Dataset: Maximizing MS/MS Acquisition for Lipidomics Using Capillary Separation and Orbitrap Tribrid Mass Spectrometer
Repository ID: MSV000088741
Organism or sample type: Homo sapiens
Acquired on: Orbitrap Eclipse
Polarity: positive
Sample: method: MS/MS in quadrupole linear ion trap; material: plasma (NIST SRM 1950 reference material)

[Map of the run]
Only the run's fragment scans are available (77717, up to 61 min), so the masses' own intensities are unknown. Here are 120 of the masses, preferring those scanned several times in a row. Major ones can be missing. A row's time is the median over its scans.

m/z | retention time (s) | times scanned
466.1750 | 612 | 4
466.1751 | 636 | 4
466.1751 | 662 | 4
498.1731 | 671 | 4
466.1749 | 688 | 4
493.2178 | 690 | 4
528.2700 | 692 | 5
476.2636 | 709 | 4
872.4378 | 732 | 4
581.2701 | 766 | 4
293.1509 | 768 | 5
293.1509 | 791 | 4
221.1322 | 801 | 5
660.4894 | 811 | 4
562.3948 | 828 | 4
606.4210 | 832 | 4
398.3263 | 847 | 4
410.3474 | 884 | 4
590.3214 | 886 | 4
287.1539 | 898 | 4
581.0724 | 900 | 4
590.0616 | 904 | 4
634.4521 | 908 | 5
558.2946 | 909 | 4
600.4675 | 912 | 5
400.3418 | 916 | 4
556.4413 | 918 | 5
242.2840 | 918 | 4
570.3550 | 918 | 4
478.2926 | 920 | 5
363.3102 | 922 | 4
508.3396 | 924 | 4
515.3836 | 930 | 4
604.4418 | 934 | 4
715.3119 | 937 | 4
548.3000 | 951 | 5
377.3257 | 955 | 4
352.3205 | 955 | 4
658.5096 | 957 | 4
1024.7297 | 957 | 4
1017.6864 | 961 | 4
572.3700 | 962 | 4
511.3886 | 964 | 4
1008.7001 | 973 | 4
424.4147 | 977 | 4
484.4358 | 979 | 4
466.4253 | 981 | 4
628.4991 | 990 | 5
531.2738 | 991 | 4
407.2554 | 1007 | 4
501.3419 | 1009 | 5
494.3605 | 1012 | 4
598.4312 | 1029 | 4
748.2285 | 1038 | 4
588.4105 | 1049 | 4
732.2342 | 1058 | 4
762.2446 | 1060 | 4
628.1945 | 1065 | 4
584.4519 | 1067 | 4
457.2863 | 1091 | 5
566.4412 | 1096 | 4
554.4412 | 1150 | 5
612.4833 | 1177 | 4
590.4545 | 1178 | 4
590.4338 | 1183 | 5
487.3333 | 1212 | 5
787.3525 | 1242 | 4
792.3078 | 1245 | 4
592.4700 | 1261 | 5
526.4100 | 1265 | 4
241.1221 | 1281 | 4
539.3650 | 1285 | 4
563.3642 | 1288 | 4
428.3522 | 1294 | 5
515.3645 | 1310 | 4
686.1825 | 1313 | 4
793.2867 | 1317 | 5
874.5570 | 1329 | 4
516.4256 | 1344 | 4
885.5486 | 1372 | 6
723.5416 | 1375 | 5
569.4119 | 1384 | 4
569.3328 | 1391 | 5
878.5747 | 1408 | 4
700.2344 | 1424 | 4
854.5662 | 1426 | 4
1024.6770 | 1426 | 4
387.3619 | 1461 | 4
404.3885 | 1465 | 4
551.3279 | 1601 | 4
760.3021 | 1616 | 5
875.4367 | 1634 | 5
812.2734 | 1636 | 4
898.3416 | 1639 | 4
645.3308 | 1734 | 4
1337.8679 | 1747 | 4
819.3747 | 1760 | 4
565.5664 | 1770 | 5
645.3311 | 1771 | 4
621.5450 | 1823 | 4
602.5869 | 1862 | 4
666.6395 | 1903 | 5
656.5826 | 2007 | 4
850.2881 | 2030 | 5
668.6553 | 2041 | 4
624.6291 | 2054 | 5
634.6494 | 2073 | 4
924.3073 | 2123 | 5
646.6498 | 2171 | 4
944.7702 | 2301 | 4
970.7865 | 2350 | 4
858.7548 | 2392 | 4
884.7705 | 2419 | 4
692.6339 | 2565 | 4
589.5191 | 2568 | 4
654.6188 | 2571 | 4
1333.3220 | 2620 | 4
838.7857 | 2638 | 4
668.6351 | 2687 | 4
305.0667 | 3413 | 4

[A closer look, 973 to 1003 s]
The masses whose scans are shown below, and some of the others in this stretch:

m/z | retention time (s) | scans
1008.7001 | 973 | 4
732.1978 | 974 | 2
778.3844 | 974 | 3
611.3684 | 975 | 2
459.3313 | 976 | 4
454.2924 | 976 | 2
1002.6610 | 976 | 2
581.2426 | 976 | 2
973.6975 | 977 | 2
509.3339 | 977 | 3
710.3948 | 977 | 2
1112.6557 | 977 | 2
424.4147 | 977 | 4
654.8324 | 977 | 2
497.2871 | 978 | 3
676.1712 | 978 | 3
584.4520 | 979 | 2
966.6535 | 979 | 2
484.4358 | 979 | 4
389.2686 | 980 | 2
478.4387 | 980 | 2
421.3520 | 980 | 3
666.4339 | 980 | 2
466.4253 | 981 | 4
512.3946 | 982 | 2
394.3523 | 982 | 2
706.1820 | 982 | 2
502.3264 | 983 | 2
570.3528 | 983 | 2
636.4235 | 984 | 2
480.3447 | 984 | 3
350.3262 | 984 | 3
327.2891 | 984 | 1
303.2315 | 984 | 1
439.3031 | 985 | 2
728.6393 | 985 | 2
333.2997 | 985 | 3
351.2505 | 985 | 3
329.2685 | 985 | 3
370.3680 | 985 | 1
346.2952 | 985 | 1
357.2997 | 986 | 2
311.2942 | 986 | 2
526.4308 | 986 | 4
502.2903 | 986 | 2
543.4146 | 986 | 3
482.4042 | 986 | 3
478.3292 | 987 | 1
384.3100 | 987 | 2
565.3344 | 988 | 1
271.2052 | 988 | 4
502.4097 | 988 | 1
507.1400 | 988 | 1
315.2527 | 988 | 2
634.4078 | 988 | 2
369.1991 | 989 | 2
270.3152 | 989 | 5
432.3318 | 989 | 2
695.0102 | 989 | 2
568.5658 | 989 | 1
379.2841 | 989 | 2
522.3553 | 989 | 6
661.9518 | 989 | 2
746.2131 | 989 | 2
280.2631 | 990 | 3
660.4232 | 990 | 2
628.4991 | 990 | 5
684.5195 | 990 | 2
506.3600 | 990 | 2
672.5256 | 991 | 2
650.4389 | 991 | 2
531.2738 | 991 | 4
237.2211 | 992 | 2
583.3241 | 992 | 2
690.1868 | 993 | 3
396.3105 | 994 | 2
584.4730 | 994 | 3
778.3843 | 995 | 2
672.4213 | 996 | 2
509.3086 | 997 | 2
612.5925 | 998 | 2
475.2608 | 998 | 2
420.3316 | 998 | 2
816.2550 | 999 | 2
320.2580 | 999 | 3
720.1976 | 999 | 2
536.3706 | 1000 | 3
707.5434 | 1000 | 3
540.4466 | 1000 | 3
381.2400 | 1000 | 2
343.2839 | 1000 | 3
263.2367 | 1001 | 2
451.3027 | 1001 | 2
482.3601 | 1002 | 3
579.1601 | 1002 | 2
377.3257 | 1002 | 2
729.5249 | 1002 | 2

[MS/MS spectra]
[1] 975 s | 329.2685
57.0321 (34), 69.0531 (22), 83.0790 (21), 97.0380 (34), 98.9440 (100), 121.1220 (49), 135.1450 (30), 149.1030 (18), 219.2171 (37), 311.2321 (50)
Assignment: The ion is C19H37O4+. A better scan would help confirm this. Some main peaks are unassigned, so the spectrum may be mixed.

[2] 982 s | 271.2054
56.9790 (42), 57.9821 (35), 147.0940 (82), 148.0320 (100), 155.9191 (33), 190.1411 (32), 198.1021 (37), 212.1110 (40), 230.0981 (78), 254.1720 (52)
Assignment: The ion is C19H27O+. A better scan would help confirm this. Some main peaks are unassigned, so the spectrum may be mixed.

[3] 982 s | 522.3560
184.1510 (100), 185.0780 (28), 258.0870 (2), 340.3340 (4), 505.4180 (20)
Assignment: Tentative composition C26H53NO7P+. Some main peaks are unassigned, so the spectrum may be mixed.

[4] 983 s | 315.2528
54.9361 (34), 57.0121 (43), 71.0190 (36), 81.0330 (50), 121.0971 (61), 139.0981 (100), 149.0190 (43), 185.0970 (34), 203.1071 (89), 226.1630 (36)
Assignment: The ion is C18H35O4+. A better scan would help confirm this.

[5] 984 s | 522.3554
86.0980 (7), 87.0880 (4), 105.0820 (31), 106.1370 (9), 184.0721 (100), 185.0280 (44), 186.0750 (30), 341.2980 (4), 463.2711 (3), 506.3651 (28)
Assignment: The ion is C26H53NO7P+. Estimated probability 0.97. Likely class: Glycerophospholipids.
Peak formulas, by exact mass:
184.0721 C5H15NO4P+

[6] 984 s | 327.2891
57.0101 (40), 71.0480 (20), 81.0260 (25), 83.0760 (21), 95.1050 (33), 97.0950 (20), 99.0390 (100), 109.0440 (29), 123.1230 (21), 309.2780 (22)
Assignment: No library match. No formula scored well. Precursor loses H2O to 309.2780.

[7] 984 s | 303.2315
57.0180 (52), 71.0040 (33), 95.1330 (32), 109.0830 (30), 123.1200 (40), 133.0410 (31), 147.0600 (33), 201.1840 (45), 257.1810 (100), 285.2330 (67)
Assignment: Tentative composition C20H31O2+. A better scan would help confirm this. Some main peaks are unassigned, so the spectrum may be mixed.

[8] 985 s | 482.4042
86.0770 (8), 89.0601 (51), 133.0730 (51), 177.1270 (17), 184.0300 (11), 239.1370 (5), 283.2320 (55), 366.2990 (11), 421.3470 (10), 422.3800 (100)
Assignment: Tentative composition C25H56NO7+. A better scan would help confirm this.

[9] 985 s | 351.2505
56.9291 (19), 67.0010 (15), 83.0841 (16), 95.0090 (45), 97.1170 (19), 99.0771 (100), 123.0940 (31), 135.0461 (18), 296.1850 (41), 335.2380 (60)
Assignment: The ion is C19H36NaO4+. Another ion of the same compound would help confirm this. Some main peaks are unassigned, so the spectrum may be mixed.

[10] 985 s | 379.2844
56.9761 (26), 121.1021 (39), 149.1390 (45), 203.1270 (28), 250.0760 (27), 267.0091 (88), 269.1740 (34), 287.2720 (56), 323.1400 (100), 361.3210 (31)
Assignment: Tentative composition C23H39O4+. Some main peaks are unassigned, so the spectrum may be mixed.

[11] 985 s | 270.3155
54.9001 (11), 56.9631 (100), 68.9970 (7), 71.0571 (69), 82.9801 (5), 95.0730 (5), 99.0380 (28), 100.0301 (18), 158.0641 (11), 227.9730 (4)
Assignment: Tentative composition C18H40N+. Some main peaks are unassigned, so the spectrum may be mixed.

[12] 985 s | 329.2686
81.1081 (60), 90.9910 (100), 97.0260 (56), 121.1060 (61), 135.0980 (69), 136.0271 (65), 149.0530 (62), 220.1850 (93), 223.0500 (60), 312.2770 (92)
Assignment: The ion is C19H37O4+. A better scan would help confirm this. Some main peaks are unassigned, so the spectrum may be mixed.

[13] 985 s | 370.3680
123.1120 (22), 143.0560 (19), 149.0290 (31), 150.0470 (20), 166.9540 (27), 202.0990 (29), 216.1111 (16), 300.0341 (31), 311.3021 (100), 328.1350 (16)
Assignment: Tentative composition C23H48NO2+. Some main peaks are unassigned, so the spectrum may be mixed.

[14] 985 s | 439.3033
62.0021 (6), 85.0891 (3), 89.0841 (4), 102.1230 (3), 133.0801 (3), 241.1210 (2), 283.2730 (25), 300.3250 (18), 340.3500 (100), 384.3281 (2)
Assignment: The ion is C23H44NaO6+. A better scan would help confirm this. Some main peaks are unassigned, so the spectrum may be mixed.

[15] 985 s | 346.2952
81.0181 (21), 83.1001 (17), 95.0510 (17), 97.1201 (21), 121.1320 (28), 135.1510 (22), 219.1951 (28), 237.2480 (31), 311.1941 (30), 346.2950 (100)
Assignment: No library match. No formula scored well.

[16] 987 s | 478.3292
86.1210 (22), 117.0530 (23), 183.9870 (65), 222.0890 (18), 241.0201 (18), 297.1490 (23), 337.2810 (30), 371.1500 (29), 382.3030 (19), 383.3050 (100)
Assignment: Tentative composition C24H49NO6P+.

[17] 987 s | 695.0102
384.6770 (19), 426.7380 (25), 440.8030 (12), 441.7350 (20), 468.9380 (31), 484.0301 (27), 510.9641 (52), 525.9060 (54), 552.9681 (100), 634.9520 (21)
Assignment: Reads as inorganic or metal-containing ion. Estimated probability 0.65.

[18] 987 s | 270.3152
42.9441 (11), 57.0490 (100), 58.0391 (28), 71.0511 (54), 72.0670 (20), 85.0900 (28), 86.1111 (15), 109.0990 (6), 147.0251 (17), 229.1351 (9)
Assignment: Tentative composition C18H40N+. Some main peaks are unassigned, so the spectrum may be mixed.

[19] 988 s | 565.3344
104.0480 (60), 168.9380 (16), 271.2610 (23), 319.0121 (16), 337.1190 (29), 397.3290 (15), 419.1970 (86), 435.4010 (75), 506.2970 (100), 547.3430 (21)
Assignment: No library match. No formula scored well.

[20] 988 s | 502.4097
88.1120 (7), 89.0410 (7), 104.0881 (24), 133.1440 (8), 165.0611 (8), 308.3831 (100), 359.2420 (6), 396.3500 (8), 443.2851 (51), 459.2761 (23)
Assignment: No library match. No formula scored well.

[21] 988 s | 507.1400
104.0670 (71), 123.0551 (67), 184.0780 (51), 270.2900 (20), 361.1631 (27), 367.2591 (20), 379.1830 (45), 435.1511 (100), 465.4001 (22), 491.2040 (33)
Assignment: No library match. No formula scored well.

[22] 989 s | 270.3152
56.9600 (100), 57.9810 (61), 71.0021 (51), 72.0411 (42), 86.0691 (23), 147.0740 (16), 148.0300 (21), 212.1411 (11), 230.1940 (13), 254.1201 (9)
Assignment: Tentative composition C18H40N+. Some main peaks are unassigned, so the spectrum may be mixed.

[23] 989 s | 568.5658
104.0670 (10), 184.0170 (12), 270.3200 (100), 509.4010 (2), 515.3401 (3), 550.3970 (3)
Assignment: Tentative composition C36H74NO3+. A better scan would help confirm this. Some main peaks are unassigned, so the spectrum may be mixed.

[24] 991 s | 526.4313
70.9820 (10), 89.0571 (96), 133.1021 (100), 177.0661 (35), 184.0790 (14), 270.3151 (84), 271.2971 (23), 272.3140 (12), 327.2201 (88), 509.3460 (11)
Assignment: The ion is C27H60NO8+. A better scan would help confirm this.

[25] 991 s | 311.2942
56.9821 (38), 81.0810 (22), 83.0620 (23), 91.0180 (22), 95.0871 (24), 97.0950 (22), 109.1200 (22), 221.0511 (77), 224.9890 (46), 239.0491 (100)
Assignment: Tentative composition C20H39O2+. Some main peaks are unassigned, so the spectrum may be mixed.

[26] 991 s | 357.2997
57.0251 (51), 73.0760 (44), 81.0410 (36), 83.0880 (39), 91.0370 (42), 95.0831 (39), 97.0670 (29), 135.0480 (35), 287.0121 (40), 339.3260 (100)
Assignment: Tentative composition C21H41O4+. Some main peaks are unassigned, so the spectrum may be mixed.

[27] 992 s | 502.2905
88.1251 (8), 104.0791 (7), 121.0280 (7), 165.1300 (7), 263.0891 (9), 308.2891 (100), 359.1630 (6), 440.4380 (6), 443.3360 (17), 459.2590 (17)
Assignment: C23H46NNaO7P+; most likely C23H46NO7P as [M+Na]+. No structure assigned.

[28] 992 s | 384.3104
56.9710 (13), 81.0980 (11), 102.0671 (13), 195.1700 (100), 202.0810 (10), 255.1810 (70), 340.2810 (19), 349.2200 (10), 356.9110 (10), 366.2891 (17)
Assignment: Tentative composition C22H42NO4+. A better scan would help confirm this. Some main peaks are unassigned, so the spectrum may be mixed.

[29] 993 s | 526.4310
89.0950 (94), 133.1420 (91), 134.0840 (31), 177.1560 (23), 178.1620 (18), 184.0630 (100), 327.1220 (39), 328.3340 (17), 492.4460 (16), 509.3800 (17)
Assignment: Tentative composition C27H60NO8+. A better scan would help confirm this. Some main peaks are unassigned, so the spectrum may be mixed.

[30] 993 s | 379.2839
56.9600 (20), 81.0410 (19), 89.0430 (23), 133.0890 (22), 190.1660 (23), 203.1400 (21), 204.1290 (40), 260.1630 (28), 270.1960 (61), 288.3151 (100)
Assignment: The ion is C23H39O4+. A better scan would help confirm this. Some main peaks are unassigned, so the spectrum may be mixed.

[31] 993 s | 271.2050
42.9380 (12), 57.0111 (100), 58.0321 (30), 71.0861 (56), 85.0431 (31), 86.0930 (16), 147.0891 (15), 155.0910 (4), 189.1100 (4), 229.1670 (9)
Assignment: Tentative composition C19H27O+. A better scan would help confirm this. Some main peaks are unassigned, so the spectrum may be mixed.

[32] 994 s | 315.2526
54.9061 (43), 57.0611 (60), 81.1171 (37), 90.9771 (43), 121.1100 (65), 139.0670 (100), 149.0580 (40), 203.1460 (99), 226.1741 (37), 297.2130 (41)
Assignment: The ion is C18H35O4+. A better scan would help confirm this. Some main peaks are unassigned, so the spectrum may be mixed.

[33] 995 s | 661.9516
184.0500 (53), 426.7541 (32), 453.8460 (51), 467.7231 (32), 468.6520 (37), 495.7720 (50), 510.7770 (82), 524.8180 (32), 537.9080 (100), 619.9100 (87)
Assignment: Reads as inorganic or metal-containing ion. Estimated probability 0.65.

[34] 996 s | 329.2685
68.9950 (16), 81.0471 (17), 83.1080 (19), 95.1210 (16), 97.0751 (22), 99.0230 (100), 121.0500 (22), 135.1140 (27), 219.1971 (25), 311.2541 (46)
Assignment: Tentative composition C19H37O4+.

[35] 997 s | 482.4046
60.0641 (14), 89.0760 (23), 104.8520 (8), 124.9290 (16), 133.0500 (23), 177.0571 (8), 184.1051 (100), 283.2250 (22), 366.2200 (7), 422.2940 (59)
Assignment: Tentative composition C25H56NO7+. A better scan would help confirm this.

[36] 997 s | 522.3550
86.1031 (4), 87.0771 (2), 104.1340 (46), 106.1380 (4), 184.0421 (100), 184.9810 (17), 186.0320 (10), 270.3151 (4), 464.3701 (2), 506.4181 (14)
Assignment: The ion is C26H53NO7P+. A better scan would help confirm this.

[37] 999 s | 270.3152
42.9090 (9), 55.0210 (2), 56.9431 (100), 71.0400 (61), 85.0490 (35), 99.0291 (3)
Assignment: Tentative composition C18H40N+. Some main peaks are unassigned, so the spectrum may be mixed.

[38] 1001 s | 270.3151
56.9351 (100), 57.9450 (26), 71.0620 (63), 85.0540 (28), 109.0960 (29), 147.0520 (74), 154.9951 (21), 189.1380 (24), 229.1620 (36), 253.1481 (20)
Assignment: Tentative composition C18H40N+. Some main peaks are unassigned, so the spectrum may be mixed.

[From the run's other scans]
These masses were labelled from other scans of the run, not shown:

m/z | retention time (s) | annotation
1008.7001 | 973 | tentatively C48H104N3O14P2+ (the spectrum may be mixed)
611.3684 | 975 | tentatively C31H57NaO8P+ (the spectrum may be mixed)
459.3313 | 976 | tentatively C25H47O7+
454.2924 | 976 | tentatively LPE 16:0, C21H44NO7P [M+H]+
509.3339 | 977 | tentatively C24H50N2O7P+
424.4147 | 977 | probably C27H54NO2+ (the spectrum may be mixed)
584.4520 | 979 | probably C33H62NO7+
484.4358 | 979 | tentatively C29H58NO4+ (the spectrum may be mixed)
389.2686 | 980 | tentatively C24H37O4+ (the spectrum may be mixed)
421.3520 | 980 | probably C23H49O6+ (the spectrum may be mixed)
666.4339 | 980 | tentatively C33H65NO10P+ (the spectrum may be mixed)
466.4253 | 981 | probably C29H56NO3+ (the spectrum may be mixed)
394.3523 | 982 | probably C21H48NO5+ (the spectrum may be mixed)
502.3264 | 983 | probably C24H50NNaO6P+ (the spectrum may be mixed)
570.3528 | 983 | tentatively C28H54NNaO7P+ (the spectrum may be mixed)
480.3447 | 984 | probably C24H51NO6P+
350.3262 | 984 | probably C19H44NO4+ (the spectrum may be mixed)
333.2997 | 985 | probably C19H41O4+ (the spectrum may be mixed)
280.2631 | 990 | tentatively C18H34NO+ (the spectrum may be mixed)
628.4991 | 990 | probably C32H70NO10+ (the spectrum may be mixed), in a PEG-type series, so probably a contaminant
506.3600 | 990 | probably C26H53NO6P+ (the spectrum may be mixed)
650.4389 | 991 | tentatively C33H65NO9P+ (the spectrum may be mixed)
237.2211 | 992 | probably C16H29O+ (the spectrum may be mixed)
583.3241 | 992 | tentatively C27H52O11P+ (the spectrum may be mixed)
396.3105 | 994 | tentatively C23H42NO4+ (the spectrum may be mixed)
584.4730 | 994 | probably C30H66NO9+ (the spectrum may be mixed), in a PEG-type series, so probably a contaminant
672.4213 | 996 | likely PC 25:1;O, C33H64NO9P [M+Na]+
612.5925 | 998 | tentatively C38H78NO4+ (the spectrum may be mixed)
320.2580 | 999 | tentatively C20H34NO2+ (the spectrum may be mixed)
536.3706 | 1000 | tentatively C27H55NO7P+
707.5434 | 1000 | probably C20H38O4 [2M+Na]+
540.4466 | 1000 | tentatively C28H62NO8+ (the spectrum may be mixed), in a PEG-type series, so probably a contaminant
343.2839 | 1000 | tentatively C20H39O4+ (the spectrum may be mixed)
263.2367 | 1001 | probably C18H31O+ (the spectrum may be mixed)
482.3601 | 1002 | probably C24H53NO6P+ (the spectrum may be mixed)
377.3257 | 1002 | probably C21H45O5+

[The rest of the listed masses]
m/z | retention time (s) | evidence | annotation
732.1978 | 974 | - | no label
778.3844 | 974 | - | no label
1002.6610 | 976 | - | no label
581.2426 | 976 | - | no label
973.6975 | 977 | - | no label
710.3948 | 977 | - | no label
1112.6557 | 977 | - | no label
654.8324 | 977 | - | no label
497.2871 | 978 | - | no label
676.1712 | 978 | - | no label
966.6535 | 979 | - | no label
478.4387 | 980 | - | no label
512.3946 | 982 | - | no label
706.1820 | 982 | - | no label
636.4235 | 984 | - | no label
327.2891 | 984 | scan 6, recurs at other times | no label (perhaps background, or a peak's tail)
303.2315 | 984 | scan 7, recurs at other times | tentatively C20H31O2+ (the spectrum may be mixed) (perhaps background, or a peak's tail)
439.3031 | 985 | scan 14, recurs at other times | probably C23H44NaO6+ (the spectrum may be mixed) (perhaps background, or a peak's tail)
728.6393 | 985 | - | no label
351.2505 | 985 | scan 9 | probably C19H36NaO4+ (the spectrum may be mixed)
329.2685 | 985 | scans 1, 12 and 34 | probably C19H37O4+ (the spectrum may be mixed)
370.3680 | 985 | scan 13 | tentatively C23H48NO2+ (the spectrum may be mixed)
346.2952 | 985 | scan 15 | no label
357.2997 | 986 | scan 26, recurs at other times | tentatively C21H41O4+ (the spectrum may be mixed) (perhaps background, or a peak's tail)
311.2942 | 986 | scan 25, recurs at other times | tentatively C20H39O2+ (the spectrum may be mixed) (perhaps background, or a peak's tail)
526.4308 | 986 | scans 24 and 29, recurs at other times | probably C27H60NO8+ (perhaps background, or a peak's tail)
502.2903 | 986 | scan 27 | probably C23H46NO7P [M+Na]+
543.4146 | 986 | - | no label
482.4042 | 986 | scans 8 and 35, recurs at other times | tentatively C25H56NO7+ (perhaps background, or a peak's tail)
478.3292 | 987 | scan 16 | tentatively C24H49NO6P+
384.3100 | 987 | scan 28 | tentatively C22H42NO4+ (the spectrum may be mixed)
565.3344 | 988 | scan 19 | no label
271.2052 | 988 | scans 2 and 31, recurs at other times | probably C19H27O+ (the spectrum may be mixed) (perhaps background, or a peak's tail)
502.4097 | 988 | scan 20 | no label
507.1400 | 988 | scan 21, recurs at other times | no label (perhaps background, or a peak's tail)
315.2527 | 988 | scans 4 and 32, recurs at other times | probably C18H35O4+ (perhaps background, or a peak's tail)
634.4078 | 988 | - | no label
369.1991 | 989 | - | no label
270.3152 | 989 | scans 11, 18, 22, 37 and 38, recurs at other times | tentatively C18H40N+ (the spectrum may be mixed) (perhaps background, or a peak's tail)
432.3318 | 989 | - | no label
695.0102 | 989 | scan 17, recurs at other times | probably an inorganic or metal-containing ion (perhaps background, or a peak's tail)
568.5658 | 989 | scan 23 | tentatively C36H74NO3+ (the spectrum may be mixed)
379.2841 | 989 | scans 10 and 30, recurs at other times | tentatively C23H39O4+ (the spectrum may be mixed) (perhaps background, or a peak's tail)
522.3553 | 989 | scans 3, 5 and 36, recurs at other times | tentatively C26H53NO7P+ (the spectrum may be mixed) (perhaps background, or a peak's tail)
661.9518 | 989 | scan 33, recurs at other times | probably an inorganic or metal-containing ion (perhaps background, or a peak's tail)
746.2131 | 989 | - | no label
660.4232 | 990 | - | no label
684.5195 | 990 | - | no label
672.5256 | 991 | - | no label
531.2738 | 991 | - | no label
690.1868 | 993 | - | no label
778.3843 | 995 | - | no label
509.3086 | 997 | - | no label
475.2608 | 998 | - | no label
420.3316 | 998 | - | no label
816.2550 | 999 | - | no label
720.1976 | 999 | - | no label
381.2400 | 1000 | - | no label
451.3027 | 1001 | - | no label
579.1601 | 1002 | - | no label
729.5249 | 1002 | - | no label